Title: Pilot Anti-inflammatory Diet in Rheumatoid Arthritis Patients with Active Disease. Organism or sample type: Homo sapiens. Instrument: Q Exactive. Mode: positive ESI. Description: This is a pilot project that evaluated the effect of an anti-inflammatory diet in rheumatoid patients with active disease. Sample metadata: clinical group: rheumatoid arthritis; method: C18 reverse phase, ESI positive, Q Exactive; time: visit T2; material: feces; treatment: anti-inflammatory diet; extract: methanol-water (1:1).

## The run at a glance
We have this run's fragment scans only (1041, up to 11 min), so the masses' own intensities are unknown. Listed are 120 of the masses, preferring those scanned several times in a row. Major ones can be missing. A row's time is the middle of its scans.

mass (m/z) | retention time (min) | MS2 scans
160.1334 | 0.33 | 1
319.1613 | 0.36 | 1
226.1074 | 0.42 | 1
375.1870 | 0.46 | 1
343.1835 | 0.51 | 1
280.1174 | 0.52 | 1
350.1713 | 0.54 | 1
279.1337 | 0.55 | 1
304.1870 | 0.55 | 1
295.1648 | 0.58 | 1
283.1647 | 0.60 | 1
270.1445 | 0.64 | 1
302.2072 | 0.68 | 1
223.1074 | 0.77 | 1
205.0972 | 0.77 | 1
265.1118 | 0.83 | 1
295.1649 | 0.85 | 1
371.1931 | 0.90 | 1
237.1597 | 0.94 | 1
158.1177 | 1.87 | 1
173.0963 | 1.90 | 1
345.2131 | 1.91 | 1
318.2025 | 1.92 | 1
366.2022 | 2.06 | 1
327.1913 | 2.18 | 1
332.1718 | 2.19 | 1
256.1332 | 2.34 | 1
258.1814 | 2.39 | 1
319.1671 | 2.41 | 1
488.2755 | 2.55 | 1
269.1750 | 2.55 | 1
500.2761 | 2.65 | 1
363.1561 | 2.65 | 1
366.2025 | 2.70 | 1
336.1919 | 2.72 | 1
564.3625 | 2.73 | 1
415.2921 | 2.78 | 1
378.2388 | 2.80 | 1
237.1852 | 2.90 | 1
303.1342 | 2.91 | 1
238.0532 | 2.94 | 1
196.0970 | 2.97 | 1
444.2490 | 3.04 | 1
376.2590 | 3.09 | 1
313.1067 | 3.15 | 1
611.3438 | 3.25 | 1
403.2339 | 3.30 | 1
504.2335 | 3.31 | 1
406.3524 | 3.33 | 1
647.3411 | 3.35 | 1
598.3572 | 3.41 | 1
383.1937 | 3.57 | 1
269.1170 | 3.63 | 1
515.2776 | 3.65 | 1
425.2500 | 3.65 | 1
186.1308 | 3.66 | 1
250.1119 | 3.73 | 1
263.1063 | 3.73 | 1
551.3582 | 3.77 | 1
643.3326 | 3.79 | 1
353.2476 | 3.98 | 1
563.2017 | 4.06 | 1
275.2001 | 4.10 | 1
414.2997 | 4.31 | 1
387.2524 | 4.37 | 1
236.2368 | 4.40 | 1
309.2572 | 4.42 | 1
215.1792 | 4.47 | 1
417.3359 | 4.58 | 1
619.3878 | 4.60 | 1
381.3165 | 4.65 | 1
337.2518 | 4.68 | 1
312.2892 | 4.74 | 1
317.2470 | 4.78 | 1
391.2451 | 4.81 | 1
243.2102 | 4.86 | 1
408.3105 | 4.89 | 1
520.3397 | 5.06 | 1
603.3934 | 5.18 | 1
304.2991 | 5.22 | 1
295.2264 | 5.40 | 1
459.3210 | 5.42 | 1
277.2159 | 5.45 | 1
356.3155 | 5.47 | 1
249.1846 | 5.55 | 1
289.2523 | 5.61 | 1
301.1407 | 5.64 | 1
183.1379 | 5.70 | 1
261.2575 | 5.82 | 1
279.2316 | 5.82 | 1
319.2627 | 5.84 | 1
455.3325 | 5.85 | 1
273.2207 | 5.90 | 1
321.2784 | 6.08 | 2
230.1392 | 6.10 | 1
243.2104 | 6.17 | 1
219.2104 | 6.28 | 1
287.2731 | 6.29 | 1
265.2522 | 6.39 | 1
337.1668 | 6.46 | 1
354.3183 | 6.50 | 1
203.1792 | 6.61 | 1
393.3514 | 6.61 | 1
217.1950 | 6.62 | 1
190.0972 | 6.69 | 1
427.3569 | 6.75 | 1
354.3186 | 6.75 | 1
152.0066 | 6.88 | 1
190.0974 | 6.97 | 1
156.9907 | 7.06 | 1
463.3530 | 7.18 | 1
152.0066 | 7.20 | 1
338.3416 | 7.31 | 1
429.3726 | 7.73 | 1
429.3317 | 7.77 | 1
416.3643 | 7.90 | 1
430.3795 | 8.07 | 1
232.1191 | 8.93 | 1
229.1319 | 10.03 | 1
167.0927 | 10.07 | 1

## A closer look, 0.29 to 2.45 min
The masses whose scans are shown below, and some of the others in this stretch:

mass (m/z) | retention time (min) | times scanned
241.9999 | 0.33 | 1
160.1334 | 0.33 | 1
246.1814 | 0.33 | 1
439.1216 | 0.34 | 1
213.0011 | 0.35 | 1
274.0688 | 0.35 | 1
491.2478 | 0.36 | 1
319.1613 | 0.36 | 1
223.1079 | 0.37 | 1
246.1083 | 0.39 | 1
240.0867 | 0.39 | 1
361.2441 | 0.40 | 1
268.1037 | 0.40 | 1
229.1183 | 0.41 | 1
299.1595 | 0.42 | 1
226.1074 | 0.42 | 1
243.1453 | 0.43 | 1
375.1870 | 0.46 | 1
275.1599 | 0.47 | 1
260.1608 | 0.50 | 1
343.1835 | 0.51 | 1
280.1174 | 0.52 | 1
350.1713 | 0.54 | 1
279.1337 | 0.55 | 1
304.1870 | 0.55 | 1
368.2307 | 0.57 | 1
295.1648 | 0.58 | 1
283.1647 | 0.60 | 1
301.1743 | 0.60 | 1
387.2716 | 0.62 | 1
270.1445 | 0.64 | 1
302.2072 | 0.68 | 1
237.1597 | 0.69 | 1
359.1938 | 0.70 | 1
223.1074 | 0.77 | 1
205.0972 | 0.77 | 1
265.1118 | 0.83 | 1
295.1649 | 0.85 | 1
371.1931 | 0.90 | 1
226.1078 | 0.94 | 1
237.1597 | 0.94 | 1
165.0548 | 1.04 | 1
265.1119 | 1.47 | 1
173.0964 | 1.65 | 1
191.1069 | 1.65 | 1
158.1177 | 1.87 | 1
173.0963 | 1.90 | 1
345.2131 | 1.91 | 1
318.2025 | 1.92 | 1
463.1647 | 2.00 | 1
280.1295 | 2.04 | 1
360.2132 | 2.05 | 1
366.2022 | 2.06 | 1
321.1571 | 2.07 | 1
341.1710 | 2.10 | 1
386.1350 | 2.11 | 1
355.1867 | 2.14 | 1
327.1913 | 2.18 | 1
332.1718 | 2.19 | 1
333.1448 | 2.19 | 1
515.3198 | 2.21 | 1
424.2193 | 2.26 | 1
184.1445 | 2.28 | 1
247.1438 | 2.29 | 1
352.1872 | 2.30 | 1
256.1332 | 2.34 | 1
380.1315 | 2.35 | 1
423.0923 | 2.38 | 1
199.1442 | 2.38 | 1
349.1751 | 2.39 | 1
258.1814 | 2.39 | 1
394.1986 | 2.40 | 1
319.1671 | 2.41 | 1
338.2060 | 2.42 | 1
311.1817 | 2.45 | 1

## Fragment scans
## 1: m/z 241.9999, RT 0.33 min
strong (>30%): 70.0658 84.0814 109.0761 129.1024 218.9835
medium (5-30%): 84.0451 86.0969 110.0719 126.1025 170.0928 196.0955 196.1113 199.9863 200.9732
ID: Likely inorganic or metal-containing ion. This scan alone may not settle the call.

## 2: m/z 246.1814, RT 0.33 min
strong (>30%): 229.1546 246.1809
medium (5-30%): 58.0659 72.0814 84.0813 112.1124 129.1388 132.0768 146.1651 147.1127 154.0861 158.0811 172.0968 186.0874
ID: C11H24N3O3+; most likely C11H23N3O3 as [M+H]+. No structure assigned. Likely class: Carboxylic acids and derivatives.
Possible structures for C11H23N3O3 [M+H]+ (probability): N8-succinylspermidine, NCCCNCCCCNC(=O)CCC(=O)O (45%) | not listed (55%)
Assigned peaks: 58.0659 = C3H8N+ | 72.0814 = C4H10N+ | 84.0813 = C5H10N+ | 112.1124 = C7H14N+ | 129.1388 = C7H17N2+ | 132.0768 = C4H10N3O2+ | 146.1651 = C7H20N3+ | 147.1127 = C6H15N2O2+ (C5H9NO lost) | 154.0861 = C8H12NO2+ | 158.0811 = C7H12NO3+ (C4H12N2 lost) | 172.0968 = C8H14NO3+ (C3H10N2 lost) | 229.1546 = C11H21N2O3+ (NH3 lost) | 246.1809 = C11H24N3O3+ precursor

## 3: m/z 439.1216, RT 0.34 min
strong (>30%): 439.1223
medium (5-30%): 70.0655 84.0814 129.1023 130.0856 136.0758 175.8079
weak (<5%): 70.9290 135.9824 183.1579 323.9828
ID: Small ions: 84.0814 C5H10N+, 70.0655 C4H8N+. Commonly read as 84.0814 (lysine or pipecolate immonium), 70.0655 (proline immonium), though other structures fit. Tentative formulas, best first: C14H24N4O10P+, score 0.16; C19H20N4NaO7+, score 0.09.

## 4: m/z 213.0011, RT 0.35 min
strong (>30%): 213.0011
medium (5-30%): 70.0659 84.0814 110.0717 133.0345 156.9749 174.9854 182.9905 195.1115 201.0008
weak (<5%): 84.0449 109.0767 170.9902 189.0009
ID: Losses from the precursor: CH2O to 182.9905, C2H2O to 170.9902, HPO3 to 133.0345.

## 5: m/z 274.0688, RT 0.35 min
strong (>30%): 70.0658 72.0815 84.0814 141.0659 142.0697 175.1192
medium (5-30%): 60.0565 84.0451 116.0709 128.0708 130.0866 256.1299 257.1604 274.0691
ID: Small ions: 141.0659 C6H9N2O2+, 130.0866 C6H12NO2+, 128.0708 C6H10NO2+, 116.0709 C5H10NO2+, 84.0814 C5H10N+, 84.0451 C4H6NO+, 72.0815 C4H10N+, 70.0658 C4H8N+. Commonly read as 84.0814 (lysine or pipecolate immonium), 84.0451 (glutamate or glutamine fragment), 70.0658 (proline immonium), though other structures fit.

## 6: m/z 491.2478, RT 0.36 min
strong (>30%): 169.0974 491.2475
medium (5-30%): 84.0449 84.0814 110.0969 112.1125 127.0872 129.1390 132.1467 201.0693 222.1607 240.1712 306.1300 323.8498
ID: Small ions: 129.1390 C7H17N2+, 127.0872 C6H11N2O+, 112.1125 C7H14N+, 110.0969 C7H12N+, 84.0814 C5H10N+, 84.0449 C4H6NO+. Commonly read as 84.0814 (lysine or pipecolate immonium), 84.0449 (glutamate or glutamine fragment), though other structures fit.

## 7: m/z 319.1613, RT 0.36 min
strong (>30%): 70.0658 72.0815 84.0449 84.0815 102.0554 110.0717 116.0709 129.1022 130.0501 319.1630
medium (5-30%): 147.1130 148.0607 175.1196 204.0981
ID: C12H23N4O6+; most likely C12H22N4O6 as [M+H]+. No structure assigned. This scan alone may not settle the call.
Assigned peaks: 70.0658 = C4H8N+ | 72.0815 = C4H10N+ | 84.0449 = C4H6NO+ | 84.0815 = C5H10N+ | 102.0554 = C4H8NO2+ | 110.0717 = C5H8N3+ | 116.0709 = C5H10NO2+ | 129.1022 = C6H13N2O+ | 130.0501 = C5H8NO3+ | 147.1130 = C6H15N2O2+ | 148.0607 = C5H10NO4+ | 175.1196 = C6H15N4O2+ | 204.0981 = C7H14N3O4+ | 319.1630 = C12H23N4O6+ precursor

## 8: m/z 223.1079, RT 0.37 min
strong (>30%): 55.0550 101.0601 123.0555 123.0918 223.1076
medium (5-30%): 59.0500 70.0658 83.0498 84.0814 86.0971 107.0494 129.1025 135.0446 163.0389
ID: Tentatively 5-(3-carbamoylpyridin-1-ium-1-yl)pentanoic acid, NC(=O)c1ccc[n+](CCCCC(=O)O)c1 (C11H15N2O3, [M]+).
Possible structures for C11H15N2O3 [M]+ (probability): 5-(3-carbamoylpyridin-1-ium-1-yl)pentanoic acid, NC(=O)c1ccc[n+](CCCCC(=O)O)c1 (51%) | 5-(4-carbamoylpyridin-1-ium-1-yl)pentanoic acid, NC(=O)c1cc[n+](CCCCC(=O)O)cc1 (12%) | not listed (37%)
Assigned peaks: 55.0550 = C4H7+ | 59.0500 = C3H7O+ | 70.0658 = C4H8N+ | 83.0498 = C5H7O+ | 84.0814 = C5H10N+ | 86.0971 = C5H12N+ | 101.0601 = C5H9O2+ | 107.0494 = C7H7O+ | 123.0555 = C6H7N2O+ | 123.0918 = C7H11N2+ | 135.0446 = C8H7O2+ (C3H8N2O lost) | 163.0389 = C9H7O3+ (C2H8N2 lost) | 223.1076 = C11H15N2O3+ precursor

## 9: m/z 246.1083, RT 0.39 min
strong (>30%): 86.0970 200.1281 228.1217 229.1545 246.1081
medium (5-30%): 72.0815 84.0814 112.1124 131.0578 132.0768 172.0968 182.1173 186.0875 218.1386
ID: Composition C9H16N3O5+; not identified further. This scan alone may not settle the call.

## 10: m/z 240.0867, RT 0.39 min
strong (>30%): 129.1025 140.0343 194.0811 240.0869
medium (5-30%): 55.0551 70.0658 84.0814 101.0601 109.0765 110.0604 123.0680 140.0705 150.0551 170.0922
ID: C11H14NO5+; most likely C11H13NO5 as [M+H]+. No structure assigned.
Assigned peaks: 55.0551 = C4H7+ | 70.0658 = C4H8N+ | 84.0814 = C5H10N+ | 101.0601 = C5H9O2+ | 110.0604 = C6H8NO+ | 123.0680 = C7H9NO+• | 140.0343 = C6H6NO3+ | 140.0705 = C7H10NO2+ | 150.0551 = C8H8NO2+ (C3H6O3 lost) | 194.0811 = C10H12NO3+ (CH2O2 lost) | 240.0869 = C11H14NO5+ precursor

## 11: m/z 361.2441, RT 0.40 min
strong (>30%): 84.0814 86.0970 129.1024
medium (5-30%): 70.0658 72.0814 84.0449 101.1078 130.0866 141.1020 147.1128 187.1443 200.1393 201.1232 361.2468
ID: C16H33N4O5+; most likely C16H32N4O5 as [M+H]+. No structure assigned. Likely class: Polypeptides.
Possible structures for C16H32N4O5 [M+H]+ (probability): Thr-Lys-Leu, CC(C)CC(NC(=O)C(CCCCN)NC(=O)C(N)C(C)O)C(=O)O (27%) | Thr-Lys-Ile, CCC(C)C(NC(=O)C(CCCCN)NC(=O)C(N)C(C)O)C(=O)O (5%) | not listed (68%)
Assigned peaks: 70.0658 = C4H8N+ | 72.0814 = C4H10N+ | 84.0449 = C4H6NO+ | 84.0814 = C5H10N+ | 86.0970 = C5H12N+ | 101.1078 = C5H13N2+ | 129.1024 = C6H13N2O+ | 130.0866 = C6H12NO2+ | 141.1020 = C7H13N2O+ | 147.1128 = C6H15N2O2+ | 187.1443 = C9H19N2O2+ | 200.1393 = C9H18N3O2+ | 201.1232 = C9H17N2O3+ | 361.2468 = C16H33N4O5+ precursor

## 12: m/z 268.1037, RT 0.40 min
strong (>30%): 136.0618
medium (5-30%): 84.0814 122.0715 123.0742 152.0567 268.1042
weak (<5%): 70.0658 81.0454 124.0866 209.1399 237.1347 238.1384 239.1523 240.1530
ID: [M+H]+ of C10H13N5O4; a weak lead is Adenosine, Nc1ncnc2c1ncn2C1OC(CO)C(O)C1O or something close to it.
Possible structures for C10H13N5O4 [M+H]+ (probability): Adenosine, Nc1ncnc2c1ncn2C1OC(CO)C(O)C1O (26%) | not listed (74%)
Assigned peaks: 70.0658 = C4H8N+ | 81.0454 = C4H5N2+ | 84.0814 = C5H10N+ | 122.0715 = C6H8N3+ | 136.0618 = C5H6N5+ | 152.0567 = C5H6N5O+ | 268.1042 = C10H14N5O4+ precursor

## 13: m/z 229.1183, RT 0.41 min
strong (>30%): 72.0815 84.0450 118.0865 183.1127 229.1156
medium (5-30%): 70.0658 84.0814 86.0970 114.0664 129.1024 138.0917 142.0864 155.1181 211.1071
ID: Composition C10H17N2O4+; not identified further. Likely class: Carboxylic acids and derivatives.
Possible structures for C10H16N2O4 [M+H]+ (probability): Pyroglutamylvaline, CC(C)C(NC(=O)C1CCC(=O)N1)C(=O)O (29%) | 3-(3,6-dioxo-5-propan-2-ylpiperazin-2-yl)propanoic acid, CC(C)C1NC(=O)C(CCC(=O)O)NC1=O (7%) | not listed (64%)
Assigned peaks: 70.0658 = C4H8N+ | 72.0815 = C4H10N+ | 84.0450 = C4H6NO+ | 84.0814 = C5H10N+ | 86.0970 = C5H12N+ | 118.0865 = C5H12NO2+ | 129.1024 = C6H13N2O+ | 138.0917 = C8H12NO+ (C2H5NO3 lost) | 142.0864 = C7H12NO2+ (C3H5NO2 lost) | 155.1181 = C8H15N2O+ (C2H2O3 lost) | 183.1127 = C9H15N2O2+ (CH2O2 lost) | 211.1071 = C10H15N2O3+ (H2O lost)

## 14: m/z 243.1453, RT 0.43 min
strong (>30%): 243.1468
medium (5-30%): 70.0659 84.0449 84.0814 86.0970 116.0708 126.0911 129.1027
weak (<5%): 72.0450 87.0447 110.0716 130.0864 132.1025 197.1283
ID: Tentative composition C10H19N4O3+.
Assigned peaks: 70.0659 = C4H8N+ | 72.0450 = C3H6NO+ | 84.0449 = C4H6NO+ | 84.0814 = C5H10N+ | 86.0970 = C5H12N+ | 87.0447 = C4H7O2+ | 110.0716 = C5H8N3+ | 116.0708 = C5H10NO2+ | 126.0911 = C7H12NO+ | 129.1027 = C6H13N2O+ | 130.0864 = C6H12NO2+ | 132.1025 = C6H14NO2+ | 243.1468 = C10H19N4O3+ precursor

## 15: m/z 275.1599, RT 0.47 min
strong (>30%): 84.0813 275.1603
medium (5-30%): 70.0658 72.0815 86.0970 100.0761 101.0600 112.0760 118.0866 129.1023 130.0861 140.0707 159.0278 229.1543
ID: C12H23N2O5+; most likely C12H22N2O5 as [M+H]+. No structure assigned. Likely class: Carboxylic acids and derivatives.
Possible structures for C12H22N2O5 [M+H]+ (probability): CC(C)C(NCC(=O)NC(C(=O)O)C(C)C)C(=O)O (18%) | not listed (82%)
Assigned peaks: 70.0658 = C4H8N+ | 72.0815 = C4H10N+ | 84.0813 = C5H10N+ | 86.0970 = C5H12N+ | 100.0761 = C5H10NO+ | 101.0600 = C5H9O2+ | 112.0760 = C6H10NO+ | 118.0866 = C5H12NO2+ | 129.1023 = C6H13N2O+ | 130.0861 = C6H12NO2+ | 140.0707 = C7H10NO2+ | 229.1543 = C11H21N2O3+ (CH2O2 lost) | 275.1603 = C12H23N2O5+ precursor

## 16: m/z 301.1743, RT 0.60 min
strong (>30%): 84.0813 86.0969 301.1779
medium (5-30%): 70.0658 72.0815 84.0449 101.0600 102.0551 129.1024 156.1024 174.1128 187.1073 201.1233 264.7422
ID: Tentative composition C14H25N2O5+. This scan alone may not settle the call.
Assigned peaks: 70.0658 = C4H8N+ | 72.0815 = C4H10N+ | 84.0449 = C4H6NO+ | 84.0813 = C5H10N+ | 86.0969 = C5H12N+ | 101.0600 = C5H9O2+ | 102.0551 = C4H8NO2+ | 129.1024 = C6H13N2O+ | 156.1024 = C8H14NO2+ | 174.1128 = C8H16NO3+ | 187.1073 = C8H15N2O3+ | 201.1233 = C9H17N2O3+ | 301.1779 = C14H25N2O5+ precursor

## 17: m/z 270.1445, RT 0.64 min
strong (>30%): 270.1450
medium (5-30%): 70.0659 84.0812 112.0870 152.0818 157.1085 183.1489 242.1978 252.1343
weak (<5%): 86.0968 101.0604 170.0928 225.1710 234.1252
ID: Tentative composition C12H20N3O4+. This ion alone may not settle the call.
Assigned peaks: 70.0659 = C4H8N+ | 84.0812 = C5H10N+ | 86.0968 = C5H12N+ | 101.0604 = C5H9O2+ | 112.0870 = C5H10N3+ | 152.0818 = C7H10N3O+ | 170.0928 = C7H12N3O2+ | 183.1489 = C10H19N2O+ (C2HNO3 lost) | 234.1252 = C12H16N3O2+ (2 H2O lost) | 252.1343 = C12H18N3O3+ (H2O lost) | 270.1450 = C12H20N3O4+ precursor

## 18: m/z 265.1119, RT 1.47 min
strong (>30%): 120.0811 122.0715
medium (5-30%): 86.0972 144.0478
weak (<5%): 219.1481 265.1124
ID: [M]+ of C12H17N4OS, probably Thiamine, Cc1ncc(C[n+]2csc(CCO)c2C)c(N)n1. Likely class: Diazines.
Possible structures for C12H17N4OS [M]+ (probability): Thiamine, Cc1ncc(C[n+]2csc(CCO)c2C)c(N)n1 (83%) | not listed (17%)
Assigned peaks: 86.0972 = C5H12N+ | 120.0811 = C8H10N+ | 122.0715 = C6H8N3+ | 144.0478 = C6H10NOS+ | 265.1124 = C12H17N4OS+ precursor

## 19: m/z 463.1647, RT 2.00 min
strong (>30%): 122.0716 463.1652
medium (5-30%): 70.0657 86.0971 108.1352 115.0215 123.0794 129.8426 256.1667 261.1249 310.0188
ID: Small ions: 122.0716 C6H8N3+, 86.0971 C5H12N+, 70.0657 C4H8N+. Tentative formulas, best first: C21H27N4O6S+, score 0.20.

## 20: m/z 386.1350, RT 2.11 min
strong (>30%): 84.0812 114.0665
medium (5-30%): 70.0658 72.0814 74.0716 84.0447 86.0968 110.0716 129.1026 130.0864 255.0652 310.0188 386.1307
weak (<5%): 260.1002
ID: Small ions: 130.0864 C6H12NO2+, 129.1026 C6H13N2O+, 114.0665 C4H8N3O+, 110.0716 C5H8N3+, 86.0968 C5H12N+, 84.0812 C5H10N+, 84.0447 C4H6NO+, 74.0716 C2H8N3+, 72.0814 C4H10N+, 70.0658 C4H8N+. Commonly read as 86.0968 (leucine or isoleucine immonium), 84.0812 (lysine or pipecolate immonium), 70.0658 (proline immonium), though other structures fit. Tentative formulas, best first: C19H20N3O6+, score 0.46.

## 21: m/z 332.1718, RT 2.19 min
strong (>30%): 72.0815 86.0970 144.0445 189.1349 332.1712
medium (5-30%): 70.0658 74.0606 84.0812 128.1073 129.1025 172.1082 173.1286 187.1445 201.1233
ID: Tentative formulas, best first: C16H22N5O3+, score 0.57. If right, neutral C16H21N5O3, [M+H]+. Assuming C16H22N5O3+: fragment formulas: 201.1233 C9H17N2O3+, 189.1349 C7H17N4O2+, 173.1286 C8H17N2O2+, 172.1082 C7H14N3O2+, 144.0445 C9H6NO+, 129.1025 C6H13N2O+, 128.1073 C7H14NO+, 86.0970 C5H12N+, 84.0812 C5H10N+, 74.0606 C3H8NO+, 72.0815 C4H10N+, 70.0658 C4H8N+.

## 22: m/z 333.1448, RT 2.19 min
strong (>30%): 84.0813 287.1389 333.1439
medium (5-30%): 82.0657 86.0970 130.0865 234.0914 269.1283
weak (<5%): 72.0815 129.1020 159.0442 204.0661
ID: Tentative formulas, best first: C17H21N2O5+, score 0.90. If right, neutral C17H20N2O5, [M+H]+. Assuming C17H21N2O5+: assigned product ions: 287.1389 C16H19N2O3+, 269.1283 C16H17N2O2+, 234.0914 C16H12NO+, 130.0865 C6H12NO2+, 86.0970 C5H12N+, 84.0813 C5H10N+, 82.0657 C5H8N+.

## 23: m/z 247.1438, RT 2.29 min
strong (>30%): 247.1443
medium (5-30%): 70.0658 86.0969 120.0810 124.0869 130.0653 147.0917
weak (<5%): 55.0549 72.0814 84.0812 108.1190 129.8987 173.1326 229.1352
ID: Tentative composition C14H19N2O2+.
Assigned peaks: 55.0549 = C4H7+ | 70.0658 = C4H8N+ | 72.0814 = C4H10N+ | 84.0812 = C5H10N+ | 86.0969 = C5H12N+ | 120.0810 = C8H10N+ | 130.0653 = C9H8N+ | 147.0917 = C9H11N2+ | 173.1326 = C13H17+ (CH2N2O2 lost) | 247.1443 = C14H19N2O2+ precursor

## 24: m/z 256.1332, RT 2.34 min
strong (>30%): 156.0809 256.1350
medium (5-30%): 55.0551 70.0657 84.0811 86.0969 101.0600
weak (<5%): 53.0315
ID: C16H18NO2+; most likely C16H18NO2 as [M]+. No structure assigned. Likely class: Pyridines and derivatives.
Possible structures for C16H18NO2 [M]+ (probability): O=C(O)CCCC[n+]1ccc(-c2ccccc2)cc1 (in silico) (18%) | not listed (82%)
Assigned peaks: 55.0551 = C4H7+ | 70.0657 = C4H8N+ | 84.0811 = C5H10N+ | 86.0969 = C5H12N+ | 101.0600 = C5H9O2+ | 156.0809 = C11H10N+ | 256.1350 = C16H18NO2+ precursor

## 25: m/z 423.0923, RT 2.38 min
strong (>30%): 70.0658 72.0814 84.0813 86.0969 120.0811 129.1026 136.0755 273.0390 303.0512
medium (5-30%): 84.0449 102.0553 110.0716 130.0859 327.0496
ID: Small ions: 129.1026 C6H13N2O+, 120.0811 C8H10N+, 110.0716 C5H8N3+, 102.0553 C4H8NO2+, 86.0969 C5H12N+, 84.0813 C5H10N+, 84.0449 C4H6NO+, 72.0814 C4H10N+, 70.0658 C4H8N+. Commonly read as 120.0811 (phenylalanine immonium), 110.0716 (histidine immonium), 86.0969 (leucine or isoleucine immonium), though other structures fit. Tentative formulas, best first: C12H19N6O9S+, score 0.09.

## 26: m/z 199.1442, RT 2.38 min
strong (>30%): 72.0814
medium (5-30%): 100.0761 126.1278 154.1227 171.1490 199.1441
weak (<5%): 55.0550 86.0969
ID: Composition C10H19N2O2+; not identified further. Likely class: Carboxylic acids and derivatives.
Assigned peaks: 72.0814 = C4H10N+ | 86.0969 = C5H12N+ | 100.0761 = C5H10NO+ (C5H9NO lost) | 126.1278 = C8H16N+ (C2H3NO2 lost) | 154.1227 = C9H16NO+ (CH3NO lost) | 171.1490 = C9H19N2O+ (CO lost) | 199.1441 = C10H19N2O2+ precursor

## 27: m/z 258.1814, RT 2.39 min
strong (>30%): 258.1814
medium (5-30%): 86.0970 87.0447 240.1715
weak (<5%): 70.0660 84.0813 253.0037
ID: Tentative composition C12H24N3O3+.
Assigned peaks: 70.0660 = C4H8N+ | 84.0813 = C5H10N+ | 86.0970 = C5H12N+ | 87.0447 = C4H7O2+ | 240.1715 = C12H22N3O2+ (H2O lost) | 258.1814 = C12H24N3O3+ precursor

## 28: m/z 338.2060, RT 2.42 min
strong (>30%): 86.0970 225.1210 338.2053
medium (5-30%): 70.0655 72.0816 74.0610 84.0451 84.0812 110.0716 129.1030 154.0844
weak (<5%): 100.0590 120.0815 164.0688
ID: C15H29N3NaO4+; most likely C15H29N3O4 as [M+Na]+. No structure assigned.
Assigned peaks: 70.0655 = C4H8N+ | 72.0816 = C4H10N+ | 74.0610 = C3H8NO+ | 84.0451 = C4H6NO+ | 84.0812 = C5H10N+ | 86.0970 = C5H12N+ | 110.0716 = C5H8N3+ | 120.0815 = C8H10N+ | 129.1030 = C6H13N2O+ | 154.0844 = C6H13NNaO2+ | 164.0688 = C7H11NNaO2+ | 225.1210 = C9H18N2NaO3+ | 338.2053 = C15H29N3NaO4+ precursor

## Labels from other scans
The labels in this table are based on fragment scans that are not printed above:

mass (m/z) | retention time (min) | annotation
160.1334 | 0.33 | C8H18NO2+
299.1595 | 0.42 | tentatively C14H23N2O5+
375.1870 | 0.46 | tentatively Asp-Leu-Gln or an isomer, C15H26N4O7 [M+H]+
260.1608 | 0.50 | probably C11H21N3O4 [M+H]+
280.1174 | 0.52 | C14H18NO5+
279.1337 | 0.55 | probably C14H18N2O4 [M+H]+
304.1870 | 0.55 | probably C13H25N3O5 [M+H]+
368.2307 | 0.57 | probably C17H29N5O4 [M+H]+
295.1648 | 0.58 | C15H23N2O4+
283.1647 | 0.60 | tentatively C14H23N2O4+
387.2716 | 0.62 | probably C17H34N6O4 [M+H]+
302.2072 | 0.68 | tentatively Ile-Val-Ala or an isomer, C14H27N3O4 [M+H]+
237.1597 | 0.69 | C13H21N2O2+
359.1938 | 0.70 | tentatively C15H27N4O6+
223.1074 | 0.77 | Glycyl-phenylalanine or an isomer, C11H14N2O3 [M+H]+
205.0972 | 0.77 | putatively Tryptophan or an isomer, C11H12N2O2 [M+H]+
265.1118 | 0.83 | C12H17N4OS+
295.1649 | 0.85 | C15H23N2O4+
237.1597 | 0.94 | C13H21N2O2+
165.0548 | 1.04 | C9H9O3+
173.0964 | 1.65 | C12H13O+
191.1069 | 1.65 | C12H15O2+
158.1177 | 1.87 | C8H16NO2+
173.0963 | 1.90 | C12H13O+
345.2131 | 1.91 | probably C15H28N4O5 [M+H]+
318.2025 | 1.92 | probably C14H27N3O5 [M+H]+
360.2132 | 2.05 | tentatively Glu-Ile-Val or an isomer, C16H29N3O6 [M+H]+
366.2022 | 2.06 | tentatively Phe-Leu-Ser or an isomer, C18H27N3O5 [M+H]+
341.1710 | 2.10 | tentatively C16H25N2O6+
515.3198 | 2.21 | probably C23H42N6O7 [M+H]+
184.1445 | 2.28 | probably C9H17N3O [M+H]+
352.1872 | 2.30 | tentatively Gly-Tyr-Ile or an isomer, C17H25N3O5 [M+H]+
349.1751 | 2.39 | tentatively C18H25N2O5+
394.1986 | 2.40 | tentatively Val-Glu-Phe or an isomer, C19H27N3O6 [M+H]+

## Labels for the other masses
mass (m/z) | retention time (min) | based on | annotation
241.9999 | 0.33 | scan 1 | probably an inorganic or metal-containing ion
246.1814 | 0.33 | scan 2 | probably C11H23N3O3 [M+H]+
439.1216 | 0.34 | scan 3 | unknown
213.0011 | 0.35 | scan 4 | unknown
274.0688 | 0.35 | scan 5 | unknown
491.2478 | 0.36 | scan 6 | unknown
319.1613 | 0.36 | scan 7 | probably C12H22N4O6 [M+H]+
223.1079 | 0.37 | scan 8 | tentatively 5-(3-carbamoylpyridin-1-ium-1-yl)pentanoic acid, C11H15N2O3 [M]+
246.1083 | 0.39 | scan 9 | probably C9H16N3O5+
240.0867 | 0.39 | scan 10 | probably C11H13NO5 [M+H]+
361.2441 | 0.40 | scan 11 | probably C16H32N4O5 [M+H]+
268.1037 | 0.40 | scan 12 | tentatively Adenosine or an isomer, C10H13N5O4 [M+H]+
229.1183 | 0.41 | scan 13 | C10H17N2O4+
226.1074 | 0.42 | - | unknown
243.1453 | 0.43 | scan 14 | tentatively C10H19N4O3+
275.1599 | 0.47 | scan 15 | probably C12H22N2O5 [M+H]+
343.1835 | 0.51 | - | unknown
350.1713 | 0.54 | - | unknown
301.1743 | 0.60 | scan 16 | tentatively C14H25N2O5+
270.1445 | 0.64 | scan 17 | tentatively C12H20N3O4+
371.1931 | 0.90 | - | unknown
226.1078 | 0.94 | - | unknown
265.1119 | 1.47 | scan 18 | likely Thiamine, C12H17N4OS [M]+
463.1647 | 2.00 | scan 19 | unknown
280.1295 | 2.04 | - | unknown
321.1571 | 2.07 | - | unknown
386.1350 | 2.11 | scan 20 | unknown
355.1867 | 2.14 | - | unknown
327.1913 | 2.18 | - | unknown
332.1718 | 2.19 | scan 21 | unknown
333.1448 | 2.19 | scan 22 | unknown
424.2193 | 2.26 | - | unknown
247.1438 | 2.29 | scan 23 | tentatively C14H19N2O2+
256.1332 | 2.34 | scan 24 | probably C16H18NO2 [M]+
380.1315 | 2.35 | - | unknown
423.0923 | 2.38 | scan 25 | unknown
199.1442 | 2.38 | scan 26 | C10H19N2O2+
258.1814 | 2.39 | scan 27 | tentatively C12H24N3O3+
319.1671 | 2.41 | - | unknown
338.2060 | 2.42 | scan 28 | probably C15H29N3O4 [M+Na]+
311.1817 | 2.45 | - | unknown